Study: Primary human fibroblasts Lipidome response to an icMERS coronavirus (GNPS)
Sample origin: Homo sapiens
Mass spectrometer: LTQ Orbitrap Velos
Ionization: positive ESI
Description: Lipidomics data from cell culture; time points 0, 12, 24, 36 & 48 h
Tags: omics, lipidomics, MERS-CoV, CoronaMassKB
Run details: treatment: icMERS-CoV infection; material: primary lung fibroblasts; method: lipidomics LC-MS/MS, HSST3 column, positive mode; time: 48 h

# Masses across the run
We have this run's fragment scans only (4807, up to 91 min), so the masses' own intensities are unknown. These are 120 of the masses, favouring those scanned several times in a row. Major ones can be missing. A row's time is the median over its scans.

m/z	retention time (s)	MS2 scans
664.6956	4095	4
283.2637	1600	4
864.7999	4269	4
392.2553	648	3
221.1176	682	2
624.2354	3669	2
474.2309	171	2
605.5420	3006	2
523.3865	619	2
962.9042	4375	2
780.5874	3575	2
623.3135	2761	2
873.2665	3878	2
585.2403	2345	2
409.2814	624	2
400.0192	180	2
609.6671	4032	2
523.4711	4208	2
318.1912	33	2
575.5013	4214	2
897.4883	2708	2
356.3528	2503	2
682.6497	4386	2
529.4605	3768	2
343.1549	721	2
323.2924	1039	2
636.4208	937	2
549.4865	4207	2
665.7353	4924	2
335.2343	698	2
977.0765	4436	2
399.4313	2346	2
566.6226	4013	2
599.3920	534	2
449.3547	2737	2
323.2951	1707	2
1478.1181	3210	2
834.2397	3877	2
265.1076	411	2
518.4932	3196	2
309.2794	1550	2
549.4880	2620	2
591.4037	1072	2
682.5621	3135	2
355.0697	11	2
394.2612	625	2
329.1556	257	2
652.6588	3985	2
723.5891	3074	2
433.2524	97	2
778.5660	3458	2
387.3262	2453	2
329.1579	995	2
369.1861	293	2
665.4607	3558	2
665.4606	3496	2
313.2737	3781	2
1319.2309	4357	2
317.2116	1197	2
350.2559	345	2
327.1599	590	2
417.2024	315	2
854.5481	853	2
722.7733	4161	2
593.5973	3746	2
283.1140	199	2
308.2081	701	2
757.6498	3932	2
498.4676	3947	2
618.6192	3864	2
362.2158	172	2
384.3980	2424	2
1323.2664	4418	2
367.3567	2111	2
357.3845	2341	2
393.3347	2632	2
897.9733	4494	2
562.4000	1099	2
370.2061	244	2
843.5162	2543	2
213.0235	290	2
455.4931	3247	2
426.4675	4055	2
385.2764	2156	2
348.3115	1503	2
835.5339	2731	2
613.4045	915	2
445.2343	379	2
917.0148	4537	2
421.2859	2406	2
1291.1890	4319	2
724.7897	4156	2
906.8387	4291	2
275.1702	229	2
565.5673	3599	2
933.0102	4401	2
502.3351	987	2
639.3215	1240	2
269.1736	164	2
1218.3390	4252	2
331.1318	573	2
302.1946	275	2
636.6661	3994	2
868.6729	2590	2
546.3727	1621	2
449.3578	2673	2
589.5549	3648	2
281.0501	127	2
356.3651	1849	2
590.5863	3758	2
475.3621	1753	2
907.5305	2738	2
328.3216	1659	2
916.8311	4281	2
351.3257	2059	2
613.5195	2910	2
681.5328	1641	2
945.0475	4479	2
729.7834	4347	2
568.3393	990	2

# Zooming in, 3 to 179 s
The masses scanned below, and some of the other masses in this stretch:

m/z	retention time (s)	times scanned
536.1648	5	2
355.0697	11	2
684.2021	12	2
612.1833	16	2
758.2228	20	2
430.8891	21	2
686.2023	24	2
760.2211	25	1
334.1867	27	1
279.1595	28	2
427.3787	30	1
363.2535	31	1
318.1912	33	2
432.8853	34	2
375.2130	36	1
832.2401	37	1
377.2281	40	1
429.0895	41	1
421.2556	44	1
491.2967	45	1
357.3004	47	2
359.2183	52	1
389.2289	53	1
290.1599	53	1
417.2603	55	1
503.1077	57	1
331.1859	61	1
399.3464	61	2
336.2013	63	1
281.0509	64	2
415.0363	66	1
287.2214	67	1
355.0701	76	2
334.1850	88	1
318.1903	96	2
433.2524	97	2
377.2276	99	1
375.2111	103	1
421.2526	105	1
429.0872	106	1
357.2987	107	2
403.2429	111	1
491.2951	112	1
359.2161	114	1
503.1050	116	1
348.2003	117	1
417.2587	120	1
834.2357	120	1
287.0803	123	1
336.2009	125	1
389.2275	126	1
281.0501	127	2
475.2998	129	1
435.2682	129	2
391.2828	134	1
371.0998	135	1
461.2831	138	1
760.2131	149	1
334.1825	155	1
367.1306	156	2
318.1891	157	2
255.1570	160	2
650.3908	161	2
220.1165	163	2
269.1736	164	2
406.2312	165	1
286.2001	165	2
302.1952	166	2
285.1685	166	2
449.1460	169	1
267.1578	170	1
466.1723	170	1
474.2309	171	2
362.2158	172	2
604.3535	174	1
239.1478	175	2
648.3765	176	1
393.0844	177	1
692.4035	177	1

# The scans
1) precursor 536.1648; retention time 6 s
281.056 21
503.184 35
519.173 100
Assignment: Likely siloxane background ion. This scan alone may not settle the call. (p = 0.93)

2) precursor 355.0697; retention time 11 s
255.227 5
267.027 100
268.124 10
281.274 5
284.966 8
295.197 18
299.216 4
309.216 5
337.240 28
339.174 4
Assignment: Likely siloxane background ion. This scan alone may not settle the call. (p = 0.93)

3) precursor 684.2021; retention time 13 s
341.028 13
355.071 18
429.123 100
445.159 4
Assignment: Likely siloxane background ion. This scan alone may not settle the call. (p = 0.93)

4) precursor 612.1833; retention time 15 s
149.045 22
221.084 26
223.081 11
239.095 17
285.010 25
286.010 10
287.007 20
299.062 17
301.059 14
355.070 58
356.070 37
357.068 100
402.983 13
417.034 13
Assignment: Likely siloxane background ion. This scan alone may not settle the call. (p = 0.93)

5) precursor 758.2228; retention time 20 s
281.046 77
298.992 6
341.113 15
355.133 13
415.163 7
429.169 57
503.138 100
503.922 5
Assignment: Likely siloxane background ion. This scan alone may not settle the call. (p = 0.93)

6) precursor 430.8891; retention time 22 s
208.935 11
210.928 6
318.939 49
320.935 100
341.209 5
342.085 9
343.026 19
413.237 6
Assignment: Likely inorganic or metal-containing ion. This scan alone may not settle the call. (p = 0.78)

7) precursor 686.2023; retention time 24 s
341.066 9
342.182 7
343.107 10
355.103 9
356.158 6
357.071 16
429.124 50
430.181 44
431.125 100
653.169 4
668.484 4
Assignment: Likely siloxane background ion. This scan alone may not settle the call. (p = 0.93)

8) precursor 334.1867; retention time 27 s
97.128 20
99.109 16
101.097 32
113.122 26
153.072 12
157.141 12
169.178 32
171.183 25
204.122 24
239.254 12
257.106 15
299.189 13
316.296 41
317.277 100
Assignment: Fragments with one fitting formula: 101.097 C6H13O+.

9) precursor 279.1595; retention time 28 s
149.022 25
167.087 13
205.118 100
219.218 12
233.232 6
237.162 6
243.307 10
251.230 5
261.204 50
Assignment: Composition C16H23O4+; not identified further. This scan alone may not settle the call. Some main peaks are unassigned, so the spectrum may be mixed.

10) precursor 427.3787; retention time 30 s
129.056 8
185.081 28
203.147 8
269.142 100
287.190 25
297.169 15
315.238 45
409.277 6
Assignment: Best ion formula, uncertain: C26H51O4+. This scan alone may not settle the call. Some main peaks are unassigned, so the spectrum may be mixed.

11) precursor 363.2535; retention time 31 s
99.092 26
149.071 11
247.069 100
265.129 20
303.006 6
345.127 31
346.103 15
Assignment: Composition C22H35O4+; not identified further. This scan alone may not settle the call. Some main peaks are unassigned, so the spectrum may be mixed.

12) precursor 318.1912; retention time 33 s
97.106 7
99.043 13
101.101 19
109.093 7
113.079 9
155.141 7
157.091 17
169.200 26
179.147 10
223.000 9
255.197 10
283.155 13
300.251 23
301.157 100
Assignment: Composition C15H28NO6+; not identified further. This scan alone may not settle the call. Some main peaks are unassigned, so the spectrum may be mixed.

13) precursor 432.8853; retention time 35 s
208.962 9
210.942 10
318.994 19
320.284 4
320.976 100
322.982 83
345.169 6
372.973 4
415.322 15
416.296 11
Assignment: Likely inorganic or metal-containing ion. This scan alone may not settle the call. (p = 0.78)

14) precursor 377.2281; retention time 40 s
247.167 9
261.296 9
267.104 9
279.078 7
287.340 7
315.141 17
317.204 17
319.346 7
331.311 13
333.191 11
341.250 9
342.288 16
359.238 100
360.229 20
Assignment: Best ion formula, uncertain: C20H34NaO5+. This scan alone may not settle the call. Some main peaks are unassigned, so the spectrum may be mixed.

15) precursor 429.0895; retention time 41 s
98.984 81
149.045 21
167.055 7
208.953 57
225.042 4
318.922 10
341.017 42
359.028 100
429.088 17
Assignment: Likely siloxane background ion. (p = 0.95)

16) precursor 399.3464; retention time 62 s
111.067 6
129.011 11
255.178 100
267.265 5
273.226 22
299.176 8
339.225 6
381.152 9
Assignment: Composition C24H47O4+; not identified further. This scan alone may not settle the call. Some main peaks are unassigned, so the spectrum may be mixed.

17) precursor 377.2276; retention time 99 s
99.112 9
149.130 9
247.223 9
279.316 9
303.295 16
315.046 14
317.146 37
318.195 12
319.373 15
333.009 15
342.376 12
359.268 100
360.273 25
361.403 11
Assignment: Best ion formula, uncertain: C20H34NaO5+. This scan alone may not settle the call. Some main peaks are unassigned, so the spectrum may be mixed.

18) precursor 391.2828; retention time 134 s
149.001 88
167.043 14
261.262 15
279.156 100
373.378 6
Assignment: Best ion formula, uncertain: C22H40NaO4+.

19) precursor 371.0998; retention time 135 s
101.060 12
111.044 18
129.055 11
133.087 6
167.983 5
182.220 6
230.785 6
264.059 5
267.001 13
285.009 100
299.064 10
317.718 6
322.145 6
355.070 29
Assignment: Likely siloxane background ion. This scan alone may not settle the call. (p = 0.91)

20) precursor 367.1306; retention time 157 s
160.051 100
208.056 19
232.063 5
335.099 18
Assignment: [M+H]+ of C17H22N2O5S; best candidate, uncertain: COC(=O)C(NC(=O)Cc1ccccc1)C1NC(C(=O)O)C(C)(C)S1. This scan alone may not settle the call. (p = 0.64).
Peaks:
232.063: C9H14NO4S+
Candidates for C17H22N2O5S [M+H]+, with the chance of each:
COC(=O)C(NC(=O)Cc1ccccc1)C1NC(C(=O)O)C(C)(C)S1 0.64
none of these 0.36

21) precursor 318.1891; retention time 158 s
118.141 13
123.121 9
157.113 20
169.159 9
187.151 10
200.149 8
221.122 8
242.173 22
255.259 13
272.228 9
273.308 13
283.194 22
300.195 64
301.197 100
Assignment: Best ion formula, uncertain: C15H28NO6+. This scan alone may not settle the call. Some main peaks are unassigned, so the spectrum may be mixed.

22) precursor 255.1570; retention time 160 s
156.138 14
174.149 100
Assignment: Best ion formula, uncertain: C14H23O4+. This scan alone may not settle the call. Some main peaks are unassigned, so the spectrum may be mixed.

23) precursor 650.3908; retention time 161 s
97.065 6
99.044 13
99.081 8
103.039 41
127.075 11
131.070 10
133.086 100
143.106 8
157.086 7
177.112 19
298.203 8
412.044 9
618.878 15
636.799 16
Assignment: Best ion formula, uncertain: C35H56NO10+. (p = 0.53).
Peaks:
97.065: C6H9O+
99.044: C5H7O2+
99.081: C6H11O+
103.039: C4H7O3+
127.075: C7H11O2+
131.070: C6H11O3+
143.106: C8H15O2+
157.086: C8H13O3+
298.203: C16H28NO4+
Candidates, with the chance of each:
CCC1CCCC(ON(C)C)C(C)C(=O)C2=CC3C4CC(OC5OC(C)C(OC)C(OC)C5OC)CC4C4OC4C3C2CC(=O)O1 as [M+H]+ 0.15
CCC1CCCC(O)C(C)C(=O)C2=CC3C4CC(OC5OC(C)C(OC)C(OC)C5OC)CC4C4C(=O)CC4C3C2CC(=O)O1 as [M+NH4]+ 0.03
none of these 0.82

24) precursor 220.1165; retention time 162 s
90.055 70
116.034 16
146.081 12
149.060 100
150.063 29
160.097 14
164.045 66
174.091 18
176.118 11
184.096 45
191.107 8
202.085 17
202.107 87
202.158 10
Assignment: Losses from the precursor: H2O to 202.107, 2 H2O to 184.096. Fragments with one fitting formula: 146.081 C6H12NO3+, 116.034 C4H6NO3+, 90.055 C3H8NO2+.

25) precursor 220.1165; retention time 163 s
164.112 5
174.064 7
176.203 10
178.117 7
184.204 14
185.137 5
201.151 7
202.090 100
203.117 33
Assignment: Best ion formula, uncertain: C9H18NO5+. This scan alone may not settle the call. Some main peaks are unassigned, so the spectrum may be mixed.

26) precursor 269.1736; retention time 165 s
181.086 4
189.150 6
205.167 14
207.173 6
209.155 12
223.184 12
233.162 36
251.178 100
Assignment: Composition C15H25O4+; not identified further. This scan alone may not settle the call. Some main peaks are unassigned, so the spectrum may be mixed.

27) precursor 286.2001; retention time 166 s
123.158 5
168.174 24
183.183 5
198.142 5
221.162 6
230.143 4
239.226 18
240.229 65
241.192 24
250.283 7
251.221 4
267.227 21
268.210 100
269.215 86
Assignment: Best ion formula, uncertain: C15H28NO4+. This scan alone may not settle the call. Some main peaks are unassigned, so the spectrum may be mixed.

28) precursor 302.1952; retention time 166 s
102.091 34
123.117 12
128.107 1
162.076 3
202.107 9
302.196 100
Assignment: Tentatively CC1(C)CC(OC(=O)CCC(=O)O)CC(C)(C)N1CCO or a related isomer (C15H27NO5, [M+H]+). (p = 0.51).
Peaks:
102.091: C5H12NO+
123.117: C9H15+
128.107: C7H14NO+
162.076: C6H12NO4+
202.107: C9H16NO4+
302.196: C15H28NO5+ precursor

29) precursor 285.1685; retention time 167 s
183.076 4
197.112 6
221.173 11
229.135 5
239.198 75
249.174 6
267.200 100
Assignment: Composition C15H25O5+; not identified further. This scan alone may not settle the call. Some main peaks are unassigned, so the spectrum may be mixed.

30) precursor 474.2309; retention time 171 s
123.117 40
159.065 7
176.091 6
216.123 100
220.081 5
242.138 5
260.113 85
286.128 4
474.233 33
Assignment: Best ion formula, uncertain: C22H36NO10+. (p = 0.50).
Peaks:
123.117: C9H15+
159.065: C7H11O4+
176.091: C7H14NO4+
216.123: C10H18NO4+
220.081: C8H14NO6+
242.138: C12H20NO4+
260.113: C11H18NO6+
286.128: C13H20NO6+
474.233: C22H36NO10+ precursor

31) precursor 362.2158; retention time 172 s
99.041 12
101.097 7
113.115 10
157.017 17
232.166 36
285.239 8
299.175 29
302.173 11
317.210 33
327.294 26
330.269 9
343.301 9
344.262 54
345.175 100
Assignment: Composition C17H32NO7+; not identified further. This scan alone may not settle the call.

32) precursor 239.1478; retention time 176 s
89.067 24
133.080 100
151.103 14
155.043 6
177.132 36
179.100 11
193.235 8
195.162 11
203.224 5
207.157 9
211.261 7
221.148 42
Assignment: Composition C10H23O6+; not identified further. This scan alone may not settle the call. Some main peaks are unassigned, so the spectrum may be mixed.

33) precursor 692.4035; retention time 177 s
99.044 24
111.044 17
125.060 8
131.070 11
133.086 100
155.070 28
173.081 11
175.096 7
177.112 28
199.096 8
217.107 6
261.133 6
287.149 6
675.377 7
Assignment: Best ion formula, uncertain: C30H62NO16+. (p = 0.52).
Peaks:
99.044: C5H7O2+
111.044: C6H7O2+
125.060: C7H9O2+
131.070: C6H11O3+
133.086: C6H13O3+
155.070: C8H11O3+
173.081: C8H13O4+
175.096: C8H15O4+
177.112: C8H17O4+
199.096: C10H15O4+
217.107: C10H17O5+
261.133: C12H21O6+
287.149: C14H23O6+
675.377: C30H59O16+ (loss of NH3)

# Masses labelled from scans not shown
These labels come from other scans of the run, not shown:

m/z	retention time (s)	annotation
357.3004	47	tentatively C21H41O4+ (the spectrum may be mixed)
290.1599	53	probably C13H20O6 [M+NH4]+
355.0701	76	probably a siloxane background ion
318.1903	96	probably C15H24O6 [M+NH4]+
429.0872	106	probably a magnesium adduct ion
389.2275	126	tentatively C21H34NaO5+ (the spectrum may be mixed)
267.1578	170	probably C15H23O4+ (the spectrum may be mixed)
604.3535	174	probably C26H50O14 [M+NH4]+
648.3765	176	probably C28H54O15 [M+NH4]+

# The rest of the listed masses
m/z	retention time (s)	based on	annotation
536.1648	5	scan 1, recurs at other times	probably a siloxane background ion (perhaps background, or a peak's tail)
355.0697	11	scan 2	probably a siloxane background ion
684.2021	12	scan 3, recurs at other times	probably a siloxane background ion (perhaps background, or a peak's tail)
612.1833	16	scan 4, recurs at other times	probably a siloxane background ion (perhaps background, or a peak's tail)
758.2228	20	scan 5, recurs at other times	probably a siloxane background ion (perhaps background, or a peak's tail)
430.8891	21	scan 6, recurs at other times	probably an inorganic or metal-containing ion (perhaps background, or a peak's tail)
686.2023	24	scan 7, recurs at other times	probably a siloxane background ion (perhaps background, or a peak's tail)
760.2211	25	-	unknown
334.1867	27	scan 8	unknown
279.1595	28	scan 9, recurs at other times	probably C16H23O4+ (the spectrum may be mixed) (perhaps background, or a peak's tail)
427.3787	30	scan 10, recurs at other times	tentatively C26H51O4+ (the spectrum may be mixed) (perhaps background, or a peak's tail)
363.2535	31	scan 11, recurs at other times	probably C22H35O4+ (the spectrum may be mixed) (perhaps background, or a peak's tail)
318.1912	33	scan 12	probably C15H28NO6+ (the spectrum may be mixed)
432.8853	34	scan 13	probably an inorganic or metal-containing ion
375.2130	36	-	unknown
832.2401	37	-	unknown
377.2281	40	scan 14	tentatively C20H34NaO5+ (the spectrum may be mixed)
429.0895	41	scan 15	probably a siloxane background ion
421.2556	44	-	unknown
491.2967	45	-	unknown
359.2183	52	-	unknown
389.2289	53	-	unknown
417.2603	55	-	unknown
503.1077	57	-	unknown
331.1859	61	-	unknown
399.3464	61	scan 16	probably C24H47O4+ (the spectrum may be mixed)
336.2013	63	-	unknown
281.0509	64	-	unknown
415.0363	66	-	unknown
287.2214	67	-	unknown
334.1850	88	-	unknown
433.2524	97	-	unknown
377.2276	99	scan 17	tentatively C20H34NaO5+ (the spectrum may be mixed)
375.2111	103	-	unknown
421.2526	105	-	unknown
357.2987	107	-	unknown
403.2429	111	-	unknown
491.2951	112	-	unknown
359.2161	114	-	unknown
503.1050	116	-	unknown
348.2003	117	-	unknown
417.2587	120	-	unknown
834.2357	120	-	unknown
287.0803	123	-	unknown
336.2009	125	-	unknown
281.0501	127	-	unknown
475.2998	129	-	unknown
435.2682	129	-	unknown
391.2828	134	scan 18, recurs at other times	tentatively C22H40NaO4+ (perhaps background, or a peak's tail)
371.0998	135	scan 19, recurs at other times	probably a siloxane background ion (perhaps background, or a peak's tail)
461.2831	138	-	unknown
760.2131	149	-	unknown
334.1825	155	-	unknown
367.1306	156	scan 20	tentatively COC(=O)C(NC(=O)Cc1ccccc1)C1NC(C(=O)O)C(C)(C)S1, C17H22N2O5S [M+H]+
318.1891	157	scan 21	tentatively C15H28NO6+ (the spectrum may be mixed)
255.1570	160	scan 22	tentatively C14H23O4+ (the spectrum may be mixed)
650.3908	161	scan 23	tentatively C35H56NO10+
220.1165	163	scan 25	tentatively C9H18NO5+ (the spectrum may be mixed)
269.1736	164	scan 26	probably C15H25O4+ (the spectrum may be mixed)
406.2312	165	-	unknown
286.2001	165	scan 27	tentatively C15H28NO4+ (the spectrum may be mixed)
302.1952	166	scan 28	tentatively CC1(C)CC(OC(=O)CCC(=O)O)CC(C)(C)N1CCO or an isomer, C15H27NO5 [M+H]+, usually a lab contaminant
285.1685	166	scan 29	probably C15H25O5+ (the spectrum may be mixed)
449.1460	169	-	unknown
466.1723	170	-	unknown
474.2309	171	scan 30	tentatively C22H36NO10+
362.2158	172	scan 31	probably C17H32NO7+
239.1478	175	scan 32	probably C10H23O6+ (the spectrum may be mixed)
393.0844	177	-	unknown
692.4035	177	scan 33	tentatively C30H62NO16+